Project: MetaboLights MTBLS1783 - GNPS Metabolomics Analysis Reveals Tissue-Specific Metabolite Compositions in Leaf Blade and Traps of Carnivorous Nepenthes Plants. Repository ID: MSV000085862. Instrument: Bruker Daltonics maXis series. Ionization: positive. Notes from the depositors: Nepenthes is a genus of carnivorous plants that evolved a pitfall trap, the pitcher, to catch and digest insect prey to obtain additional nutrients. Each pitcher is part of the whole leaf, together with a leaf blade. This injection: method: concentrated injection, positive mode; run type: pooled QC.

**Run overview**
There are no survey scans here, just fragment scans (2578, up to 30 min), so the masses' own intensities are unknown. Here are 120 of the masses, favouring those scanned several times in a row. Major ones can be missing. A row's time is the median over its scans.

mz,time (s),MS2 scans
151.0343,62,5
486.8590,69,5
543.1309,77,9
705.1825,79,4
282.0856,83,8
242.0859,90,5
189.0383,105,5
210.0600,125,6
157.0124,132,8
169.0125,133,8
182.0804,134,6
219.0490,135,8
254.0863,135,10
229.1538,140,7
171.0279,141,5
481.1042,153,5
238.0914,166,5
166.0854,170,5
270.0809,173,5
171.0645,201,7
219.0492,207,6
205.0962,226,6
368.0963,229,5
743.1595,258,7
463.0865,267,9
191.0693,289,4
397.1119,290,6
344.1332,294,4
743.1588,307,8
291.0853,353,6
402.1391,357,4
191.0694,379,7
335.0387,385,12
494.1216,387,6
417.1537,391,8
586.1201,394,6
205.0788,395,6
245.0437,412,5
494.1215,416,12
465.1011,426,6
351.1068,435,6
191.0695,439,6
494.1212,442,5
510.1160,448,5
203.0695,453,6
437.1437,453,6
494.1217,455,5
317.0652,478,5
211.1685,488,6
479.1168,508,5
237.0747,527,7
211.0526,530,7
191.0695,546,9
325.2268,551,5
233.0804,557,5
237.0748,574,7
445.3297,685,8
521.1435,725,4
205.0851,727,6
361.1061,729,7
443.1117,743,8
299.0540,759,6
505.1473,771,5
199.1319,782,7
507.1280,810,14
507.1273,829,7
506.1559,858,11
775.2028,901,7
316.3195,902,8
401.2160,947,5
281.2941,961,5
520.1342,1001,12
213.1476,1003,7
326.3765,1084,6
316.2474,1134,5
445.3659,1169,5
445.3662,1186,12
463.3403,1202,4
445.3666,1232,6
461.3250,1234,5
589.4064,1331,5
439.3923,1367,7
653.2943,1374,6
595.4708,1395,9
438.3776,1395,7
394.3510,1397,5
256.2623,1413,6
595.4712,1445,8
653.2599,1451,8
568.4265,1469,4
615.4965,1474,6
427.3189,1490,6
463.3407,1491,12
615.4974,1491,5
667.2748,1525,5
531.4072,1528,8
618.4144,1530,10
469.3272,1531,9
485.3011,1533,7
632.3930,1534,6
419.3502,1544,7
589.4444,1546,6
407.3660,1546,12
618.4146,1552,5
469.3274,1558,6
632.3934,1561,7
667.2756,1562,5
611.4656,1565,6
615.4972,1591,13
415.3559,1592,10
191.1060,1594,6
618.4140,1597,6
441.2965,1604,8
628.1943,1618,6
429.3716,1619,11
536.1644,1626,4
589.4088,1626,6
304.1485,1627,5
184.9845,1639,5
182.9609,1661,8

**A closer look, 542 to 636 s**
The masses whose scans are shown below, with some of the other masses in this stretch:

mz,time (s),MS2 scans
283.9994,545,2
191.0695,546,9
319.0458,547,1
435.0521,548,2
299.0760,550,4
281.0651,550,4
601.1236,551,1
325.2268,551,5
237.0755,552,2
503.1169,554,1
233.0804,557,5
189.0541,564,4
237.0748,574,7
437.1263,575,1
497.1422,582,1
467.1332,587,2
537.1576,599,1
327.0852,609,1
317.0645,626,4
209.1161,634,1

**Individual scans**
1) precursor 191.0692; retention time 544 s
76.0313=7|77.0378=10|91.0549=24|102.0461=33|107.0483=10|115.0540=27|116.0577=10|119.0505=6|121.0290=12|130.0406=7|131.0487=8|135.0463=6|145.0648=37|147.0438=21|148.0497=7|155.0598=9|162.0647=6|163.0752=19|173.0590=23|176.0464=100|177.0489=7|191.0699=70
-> Likely formula C11H10O3 ([M+H]+, ion C11H11O3+).
Peaks: 77.0378 = C6H5+ | 91.0549 = C7H7+ | 102.0461 = C8H6+• | 107.0483 = C7H7O+ (loss of C4H4O2) | 115.0540 = C9H7+ (loss of C2H4O3) | 121.0290 = C7H5O2+ (loss of C4H6O) | 131.0487 = C9H7O+ (loss of C2H4O2) | 145.0648 = C10H9O+ (loss of CH2O2) | 147.0438 = C9H7O2+ (loss of C2H4O) | 163.0752 = C10H11O2+ (loss of CO) | 173.0590 = C11H9O2+ (loss of H2O) | 176.0464 = C10H8O3+• | 191.0699 = C11H11O3+ (precursor)

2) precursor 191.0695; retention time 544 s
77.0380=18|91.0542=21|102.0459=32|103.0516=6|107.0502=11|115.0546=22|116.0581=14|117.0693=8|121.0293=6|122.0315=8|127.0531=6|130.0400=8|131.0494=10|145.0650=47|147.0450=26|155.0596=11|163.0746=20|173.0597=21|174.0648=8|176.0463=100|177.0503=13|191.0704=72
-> Likely formula C11H10O3 ([M+H]+, ion C11H11O3+).
Peaks: 77.0380 = C6H5+ | 91.0542 = C7H7+ | 102.0459 = C8H6+• | 115.0546 = C9H7+ (loss of C2H4O3) | 117.0693 = C9H9+ (loss of C2H2O3) | 127.0531 = C10H7+ (loss of CH2O2 + H2O) | 131.0494 = C9H7O+ (loss of C2H4O2) | 145.0650 = C10H9O+ (loss of CH2O2) | 163.0746 = C10H11O2+ (loss of CO) | 173.0597 = C11H9O2+ (loss of H2O) | 176.0463 = C10H8O3+• | 191.0704 = C11H11O3+ (precursor)

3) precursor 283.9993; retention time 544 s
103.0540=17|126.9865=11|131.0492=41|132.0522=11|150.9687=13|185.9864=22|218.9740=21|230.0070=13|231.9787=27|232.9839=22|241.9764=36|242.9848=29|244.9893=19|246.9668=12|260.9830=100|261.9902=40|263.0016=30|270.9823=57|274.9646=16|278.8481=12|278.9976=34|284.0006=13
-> No annotation.

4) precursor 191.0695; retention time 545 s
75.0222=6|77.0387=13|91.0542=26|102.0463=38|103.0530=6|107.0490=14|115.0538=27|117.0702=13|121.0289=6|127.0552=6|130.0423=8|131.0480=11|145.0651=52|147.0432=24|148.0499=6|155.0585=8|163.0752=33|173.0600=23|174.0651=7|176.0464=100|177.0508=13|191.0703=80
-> Likely formula C11H10O3 ([M+H]+, ion C11H11O3+).
Peaks: 77.0387 = C6H5+ | 91.0542 = C7H7+ | 102.0463 = C8H6+• | 107.0490 = C7H7O+ (loss of C4H4O2) | 115.0538 = C9H7+ (loss of C2H4O3) | 117.0702 = C9H9+ (loss of C2H2O3) | 121.0289 = C7H5O2+ (loss of C4H6O) | 131.0480 = C9H7O+ (loss of C2H4O2) | 145.0651 = C10H9O+ (loss of CH2O2) | 147.0432 = C9H7O2+ (loss of C2H4O) | 163.0752 = C10H11O2+ (loss of CO) | 173.0600 = C11H9O2+ (loss of H2O) | 176.0464 = C10H8O3+• | 191.0703 = C11H11O3+ (precursor)

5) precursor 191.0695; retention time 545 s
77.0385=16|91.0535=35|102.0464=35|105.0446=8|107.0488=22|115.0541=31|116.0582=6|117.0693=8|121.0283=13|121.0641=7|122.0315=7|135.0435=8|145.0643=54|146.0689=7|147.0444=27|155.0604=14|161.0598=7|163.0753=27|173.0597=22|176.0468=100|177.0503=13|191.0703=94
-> Composition C11H11O3+; not identified further.
Peaks: 77.0385 = C6H5+ | 91.0535 = C7H7+ | 102.0464 = C8H6+• | 107.0488 = C7H7O+ (loss of C4H4O2) | 115.0541 = C9H7+ (loss of C2H4O3) | 117.0693 = C9H9+ (loss of C2H2O3) | 121.0283 = C7H5O2+ (loss of C4H6O) | 121.0641 = C8H9O+ (loss of C3H2O2) | 135.0435 = C8H7O2+ (loss of C3H4O) | 145.0643 = C10H9O+ (loss of CH2O2) | 147.0444 = C9H7O2+ (loss of C2H4O) | 161.0598 = C10H9O2+ (loss of CH2O) | 163.0753 = C10H11O2+ (loss of CO) | 173.0597 = C11H9O2+ (loss of H2O) | 176.0468 = C10H8O3+• | 191.0703 = C11H11O3+ (precursor)

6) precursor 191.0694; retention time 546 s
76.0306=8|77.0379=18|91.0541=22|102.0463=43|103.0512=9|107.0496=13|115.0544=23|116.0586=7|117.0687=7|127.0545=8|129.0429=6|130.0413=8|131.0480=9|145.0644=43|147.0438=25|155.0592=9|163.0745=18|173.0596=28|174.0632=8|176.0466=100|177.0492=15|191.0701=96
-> Composition C11H11O3+; not identified further.
Peaks: 77.0379 = C6H5+ | 91.0541 = C7H7+ | 102.0463 = C8H6+• | 107.0496 = C7H7O+ (loss of C4H4O2) | 115.0544 = C9H7+ (loss of C2H4O3) | 117.0687 = C9H9+ (loss of C2H2O3) | 127.0545 = C10H7+ (loss of CH2O2 + H2O) | 131.0480 = C9H7O+ (loss of C2H4O2) | 145.0644 = C10H9O+ (loss of CH2O2) | 147.0438 = C9H7O2+ (loss of C2H4O) | 163.0745 = C10H11O2+ (loss of CO) | 173.0596 = C11H9O2+ (loss of H2O) | 176.0466 = C10H8O3+• | 191.0701 = C11H11O3+ (precursor)

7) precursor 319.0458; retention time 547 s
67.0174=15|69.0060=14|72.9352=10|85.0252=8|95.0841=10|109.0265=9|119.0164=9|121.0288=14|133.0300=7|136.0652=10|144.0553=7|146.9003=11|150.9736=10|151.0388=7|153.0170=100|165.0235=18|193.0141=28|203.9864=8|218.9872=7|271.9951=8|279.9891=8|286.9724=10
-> Fragments with one fitting formula: 67.0174 C4H3O+.

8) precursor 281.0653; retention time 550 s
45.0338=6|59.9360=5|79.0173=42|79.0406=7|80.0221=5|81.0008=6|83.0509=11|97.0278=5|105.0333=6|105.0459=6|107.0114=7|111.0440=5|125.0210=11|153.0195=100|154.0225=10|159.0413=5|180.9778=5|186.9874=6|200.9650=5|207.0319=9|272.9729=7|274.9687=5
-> Composition C13H13O7+; not identified further. A better scan would help confirm this.

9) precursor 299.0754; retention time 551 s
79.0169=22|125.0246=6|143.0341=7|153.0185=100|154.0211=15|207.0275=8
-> Tentative composition C13H15O8+.
Peaks: 79.0169 = C5H3O+ | 143.0341 = C6H7O4+ | 153.0185 = C7H5O4+ | 207.0275 = C10H7O5+ (loss of C3H8O3)

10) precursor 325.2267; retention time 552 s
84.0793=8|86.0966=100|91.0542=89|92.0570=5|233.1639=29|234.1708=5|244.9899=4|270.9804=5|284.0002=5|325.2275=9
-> Composition C21H29N2O+; not identified further. A better scan would help confirm this.
Peaks: 86.0966 = C5H12N+ | 91.0542 = C7H7+ | 233.1639 = C14H21N2O+ (loss of C7H8) | 325.2275 = C21H29N2O+ (precursor)

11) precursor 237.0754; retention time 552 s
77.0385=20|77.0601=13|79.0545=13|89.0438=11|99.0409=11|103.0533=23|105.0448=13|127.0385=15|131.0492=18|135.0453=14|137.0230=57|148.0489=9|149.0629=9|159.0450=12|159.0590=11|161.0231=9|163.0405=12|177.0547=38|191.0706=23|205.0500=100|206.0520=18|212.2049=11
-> Composition C12H13O5+; not identified further.
Peaks: 77.0385 = C6H5+ | 79.0545 = C6H7+ | 103.0533 = C8H7+ | 127.0385 = C6H7O3+ | 131.0492 = C9H7O+ | 137.0230 = C7H5O3+ | 161.0231 = C9H5O3+ (loss of C3H8O2) | 177.0547 = C10H9O3+ (loss of C2H4O2) | 191.0706 = C11H11O3+ (loss of CH2O2) | 205.0500 = C11H9O4+ (loss of CH4O)

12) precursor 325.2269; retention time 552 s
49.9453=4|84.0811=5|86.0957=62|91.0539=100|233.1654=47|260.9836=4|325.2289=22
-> Denatonium, CC[N+](CC)(CC(=O)Nc1c(C)cccc1C)Cc1ccccc1 or a close isomer (C21H29N2O, [M]+).
Chance of each structure for C21H29N2O [M]+: 44% Denatonium, CC[N+](CC)(CC(=O)Nc1c(C)cccc1C)Cc1ccccc1 | 56% not listed
Peaks: 84.0811 = C5H10N+ | 86.0957 = C5H12N+ | 91.0539 = C7H7+ | 325.2289 = C21H29N2O+ (precursor)

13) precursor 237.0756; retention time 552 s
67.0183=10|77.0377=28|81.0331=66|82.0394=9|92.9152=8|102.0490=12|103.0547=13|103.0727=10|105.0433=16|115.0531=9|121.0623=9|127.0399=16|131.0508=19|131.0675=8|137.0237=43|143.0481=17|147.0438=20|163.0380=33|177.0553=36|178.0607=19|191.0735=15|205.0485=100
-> Likely formula C12H12O5 ([M+H]+, ion C12H13O5+).
Peaks: 67.0183 = C4H3O+ | 77.0377 = C6H5+ | 81.0331 = C5H5O+ | 103.0547 = C8H7+ | 115.0531 = C9H7+ | 137.0237 = C7H5O3+ | 143.0481 = C10H7O+ (loss of C2H6O4) | 147.0438 = C9H7O2+ (loss of C3H6O3) | 163.0380 = C9H7O3+ (loss of C3H6O2) | 205.0485 = C11H9O4+ (loss of CH4O)

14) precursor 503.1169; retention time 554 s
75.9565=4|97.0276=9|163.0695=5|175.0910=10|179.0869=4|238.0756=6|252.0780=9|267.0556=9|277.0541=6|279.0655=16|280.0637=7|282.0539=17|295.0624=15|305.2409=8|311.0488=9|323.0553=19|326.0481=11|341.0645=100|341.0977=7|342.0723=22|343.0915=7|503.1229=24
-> Tentative composition C24H23O12+.
Chance of each structure for C24H22O12 [M+H]+: 16% O=C(O)C1=CC2=C(OC3OC(CO)C(O)C(O)C3O)C(c3ccc(O)cc3)Oc3cc(O)cc(c32)O1 | 14% Cc1cc2c(OC3OC(CO)C(O)C(O)C3O)c(-c3cc(O)c(O)c(O)c3)oc3cc(=O)cc(o1)c32 | 4% Quinofuracin E, O=C1c2cc(OC3OC(C(O)CO)C(O)C3O)cc(O)c2C(=O)c2c1cc1c(c2O)C2CCOC2O1 | 4% O=C(O)CC(=O)c1cc2c(=O)c(-c3ccc(O)cc3)coc2cc1OC1OC(CO)C(O)C(O)C1O | 62% not listed
Peaks: 97.0276 = C5H5O2+ | 277.0541 = C10H13O9+ | 279.0655 = C17H11O4+ | 323.0553 = C18H11O6+ | 326.0481 = C10H14O12+• | 341.0645 = C18H13O7+ | 342.0723 = C18H14O7+• | 503.1229 = C24H23O12+ (precursor)

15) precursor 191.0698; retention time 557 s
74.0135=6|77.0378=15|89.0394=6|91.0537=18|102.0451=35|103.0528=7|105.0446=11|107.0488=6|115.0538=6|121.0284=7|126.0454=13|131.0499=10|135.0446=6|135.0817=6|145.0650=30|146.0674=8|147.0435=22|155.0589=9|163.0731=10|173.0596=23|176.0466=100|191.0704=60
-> Likely formula C11H10O3 ([M+H]+, ion C11H11O3+).
Peaks: 77.0378 = C6H5+ | 89.0394 = C7H5+ | 91.0537 = C7H7+ | 107.0488 = C7H7O+ (loss of C4H4O2) | 115.0538 = C9H7+ (loss of C2H4O3) | 121.0284 = C7H5O2+ (loss of C4H6O) | 126.0454 = C10H6+• | 135.0446 = C8H7O2+ (loss of C3H4O) | 145.0650 = C10H9O+ (loss of CH2O2) | 147.0435 = C9H7O2+ (loss of C2H4O) | 173.0596 = C11H9O2+ (loss of H2O) | 176.0466 = C10H8O3+• | 191.0704 = C11H11O3+ (precursor)

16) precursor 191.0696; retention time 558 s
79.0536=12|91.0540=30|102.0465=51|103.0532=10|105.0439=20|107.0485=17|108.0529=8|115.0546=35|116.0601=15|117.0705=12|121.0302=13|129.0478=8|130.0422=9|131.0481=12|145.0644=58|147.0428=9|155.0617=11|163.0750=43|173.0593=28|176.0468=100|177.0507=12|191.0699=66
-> Likely formula C11H10O3 ([M+H]+, ion C11H11O3+).
Peaks: 79.0536 = C6H7+ | 91.0540 = C7H7+ | 102.0465 = C8H6+• | 103.0532 = C8H7+ (loss of C3H4O3) | 107.0485 = C7H7O+ (loss of C4H4O2) | 115.0546 = C9H7+ (loss of C2H4O3) | 117.0705 = C9H9+ (loss of C2H2O3) | 131.0481 = C9H7O+ (loss of C2H4O2) | 145.0644 = C10H9O+ (loss of CH2O2) | 147.0428 = C9H7O2+ (loss of C2H4O) | 163.0750 = C10H11O2+ (loss of CO) | 173.0593 = C11H9O2+ (loss of H2O) | 176.0468 = C10H8O3+• | 191.0699 = C11H11O3+ (precursor)

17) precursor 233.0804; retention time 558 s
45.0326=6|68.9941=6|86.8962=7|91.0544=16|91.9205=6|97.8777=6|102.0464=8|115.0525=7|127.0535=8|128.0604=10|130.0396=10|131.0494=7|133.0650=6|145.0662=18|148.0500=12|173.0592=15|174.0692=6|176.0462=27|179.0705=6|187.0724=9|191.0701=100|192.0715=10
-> Likely formula C13H12O4 ([M+H]+, ion C13H13O4+). A better scan would help confirm this.
Peaks: 45.0326 = C2H5O+ | 91.0544 = C7H7+ | 127.0535 = C10H7+ | 131.0494 = C9H7O+ | 133.0650 = C9H9O+ | 173.0592 = C11H9O2+ (loss of C2H4O2) | 176.0462 = C10H8O3+• | 179.0705 = C10H11O3+ (loss of C3H2O) | 191.0701 = C11H11O3+ (loss of C2H2O)

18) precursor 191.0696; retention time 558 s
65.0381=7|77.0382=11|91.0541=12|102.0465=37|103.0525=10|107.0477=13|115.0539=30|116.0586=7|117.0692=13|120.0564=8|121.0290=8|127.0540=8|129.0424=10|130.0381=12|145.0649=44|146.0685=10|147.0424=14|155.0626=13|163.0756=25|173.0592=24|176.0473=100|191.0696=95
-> Likely formula C11H10O3 ([M+H]+, ion C11H11O3+).
Peaks: 65.0381 = C5H5+ | 77.0382 = C6H5+ | 91.0541 = C7H7+ | 102.0465 = C8H6+• | 115.0539 = C9H7+ (loss of C2H4O3) | 117.0692 = C9H9+ (loss of C2H2O3) | 121.0290 = C7H5O2+ (loss of C4H6O) | 127.0540 = C10H7+ (loss of CH2O2 + H2O) | 145.0649 = C10H9O+ (loss of CH2O2) | 163.0756 = C10H11O2+ (loss of CO) | 173.0592 = C11H9O2+ (loss of H2O) | 176.0473 = C10H8O3+• | 191.0696 = C11H11O3+ (precursor)

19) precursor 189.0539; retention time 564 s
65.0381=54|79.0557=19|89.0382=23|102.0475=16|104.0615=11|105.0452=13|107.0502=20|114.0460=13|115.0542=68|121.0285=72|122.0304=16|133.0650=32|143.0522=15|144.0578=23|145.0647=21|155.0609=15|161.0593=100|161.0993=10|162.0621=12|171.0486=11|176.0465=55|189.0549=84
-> Composition C11H9O3+; not identified further.
Peaks: 65.0381 = C5H5+ | 89.0382 = C7H5+ | 104.0615 = C8H8+• | 114.0460 = C9H6+• | 115.0542 = C9H7+ (loss of C2H2O3) | 121.0285 = C7H5O2+ (loss of C4H4O) | 133.0650 = C9H9O+ (loss of C2O2) | 145.0647 = C10H9O+ (loss of CO2) | 161.0593 = C10H9O2+ (loss of CO) | 176.0465 = C10H8O3+• | 189.0549 = C11H9O3+ (precursor)

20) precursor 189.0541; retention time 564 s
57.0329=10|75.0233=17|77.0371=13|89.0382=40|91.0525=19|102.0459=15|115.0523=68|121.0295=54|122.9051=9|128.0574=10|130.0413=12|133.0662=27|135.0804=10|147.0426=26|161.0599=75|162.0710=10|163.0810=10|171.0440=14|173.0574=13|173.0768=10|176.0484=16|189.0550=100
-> Composition C11H9O3+; not identified further. A better scan would help confirm this.

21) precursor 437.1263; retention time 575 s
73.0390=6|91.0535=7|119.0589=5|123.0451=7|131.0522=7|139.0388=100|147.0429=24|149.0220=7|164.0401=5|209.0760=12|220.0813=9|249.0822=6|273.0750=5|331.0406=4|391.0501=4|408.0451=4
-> Fragments with one fitting formula: 139.0388 C7H7O3+, 91.0535 C7H7+, 73.0390 C2H5N2O+.

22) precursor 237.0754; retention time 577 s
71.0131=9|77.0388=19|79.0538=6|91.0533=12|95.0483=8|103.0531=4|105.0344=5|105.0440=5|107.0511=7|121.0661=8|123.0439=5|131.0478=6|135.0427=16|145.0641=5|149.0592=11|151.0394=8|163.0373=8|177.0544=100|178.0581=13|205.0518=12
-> Likely formula C12H12O5 ([M+H]+, ion C12H13O5+).
Peaks: 71.0131 = C3H3O2+ | 77.0388 = C6H5+ | 79.0538 = C6H7+ | 91.0533 = C7H7+ | 95.0483 = C6H7O+ | 103.0531 = C8H7+ | 123.0439 = C7H7O2+ | 145.0641 = C10H9O+ (loss of C2H4O4) | 149.0592 = C9H9O2+ (loss of C3H4O3) | 151.0394 = C8H7O3+ (loss of C4H6O2) | 177.0544 = C10H9O3+ (loss of C2H4O2)

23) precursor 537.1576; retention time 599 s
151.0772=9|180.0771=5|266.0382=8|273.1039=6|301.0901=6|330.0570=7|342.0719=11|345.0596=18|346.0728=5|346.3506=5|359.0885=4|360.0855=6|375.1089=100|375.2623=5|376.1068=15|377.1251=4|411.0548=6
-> Composition C25H29O13+; not identified further. A better scan would help confirm this.

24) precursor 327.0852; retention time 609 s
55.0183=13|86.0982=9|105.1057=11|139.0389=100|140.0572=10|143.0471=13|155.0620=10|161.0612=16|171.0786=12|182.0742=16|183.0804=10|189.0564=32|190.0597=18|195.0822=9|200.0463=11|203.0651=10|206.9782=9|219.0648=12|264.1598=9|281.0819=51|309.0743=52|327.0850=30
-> Likely formula C18H14O6 ([M+H]+, ion C18H15O6+).
Peaks: 55.0183 = C3H3O+ | 139.0389 = C7H7O3+ | 183.0804 = C13H11O+ | 200.0463 = C12H8O3+• | 219.0648 = C12H11O4+ | 309.0743 = C18H13O5+ (loss of H2O) | 327.0850 = C18H15O6+ (precursor)

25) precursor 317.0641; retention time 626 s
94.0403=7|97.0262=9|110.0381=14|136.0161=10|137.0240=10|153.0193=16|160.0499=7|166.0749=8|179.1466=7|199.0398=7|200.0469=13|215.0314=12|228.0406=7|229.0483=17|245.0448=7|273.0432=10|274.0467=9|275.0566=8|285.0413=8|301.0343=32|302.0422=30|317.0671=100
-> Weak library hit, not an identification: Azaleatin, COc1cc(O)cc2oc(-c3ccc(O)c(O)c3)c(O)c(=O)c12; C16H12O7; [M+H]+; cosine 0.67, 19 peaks.

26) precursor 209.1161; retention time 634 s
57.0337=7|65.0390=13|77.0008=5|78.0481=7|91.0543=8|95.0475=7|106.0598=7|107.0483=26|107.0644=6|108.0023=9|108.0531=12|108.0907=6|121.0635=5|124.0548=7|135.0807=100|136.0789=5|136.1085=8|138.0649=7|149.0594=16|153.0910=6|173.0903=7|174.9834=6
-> Likely formula C12H16O3 ([M+H]+, ion C12H17O3+).
Peaks: 57.0337 = C3H5O+ | 65.0390 = C5H5+ | 91.0543 = C7H7+ | 107.0483 = C7H7O+ | 135.0807 = C9H11O+ (loss of C3H6O2) | 149.0594 = C9H9O2+ (loss of C3H8O) | 153.0910 = C9H13O2+ (loss of C3H4O)

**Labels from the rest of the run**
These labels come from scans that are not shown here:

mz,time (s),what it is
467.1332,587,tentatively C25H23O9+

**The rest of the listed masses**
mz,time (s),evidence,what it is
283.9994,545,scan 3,unlabelled
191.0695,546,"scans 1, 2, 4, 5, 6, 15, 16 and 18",probably C11H10O3 [M+H]+
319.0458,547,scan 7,unlabelled
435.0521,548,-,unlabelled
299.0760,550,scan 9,tentatively C13H15O8+
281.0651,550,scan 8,probably C13H13O7+
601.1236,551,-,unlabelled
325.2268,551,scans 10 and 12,"Denatonium or an isomer, C21H29N2O [M]+, usually a lab contaminant"
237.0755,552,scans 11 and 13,probably C12H12O5 [M+H]+
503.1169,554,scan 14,tentatively C24H23O12+
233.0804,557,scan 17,probably C13H12O4 [M+H]+
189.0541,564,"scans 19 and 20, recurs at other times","C11H9O3+ (perhaps background, or a peak's tail)"
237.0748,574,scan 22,probably C12H12O5 [M+H]+
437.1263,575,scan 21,unlabelled
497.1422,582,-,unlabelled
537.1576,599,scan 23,probably C25H29O13+
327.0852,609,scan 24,probably C18H14O6 [M+H]+
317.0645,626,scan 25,unlabelled
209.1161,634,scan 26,probably C12H16O3 [M+H]+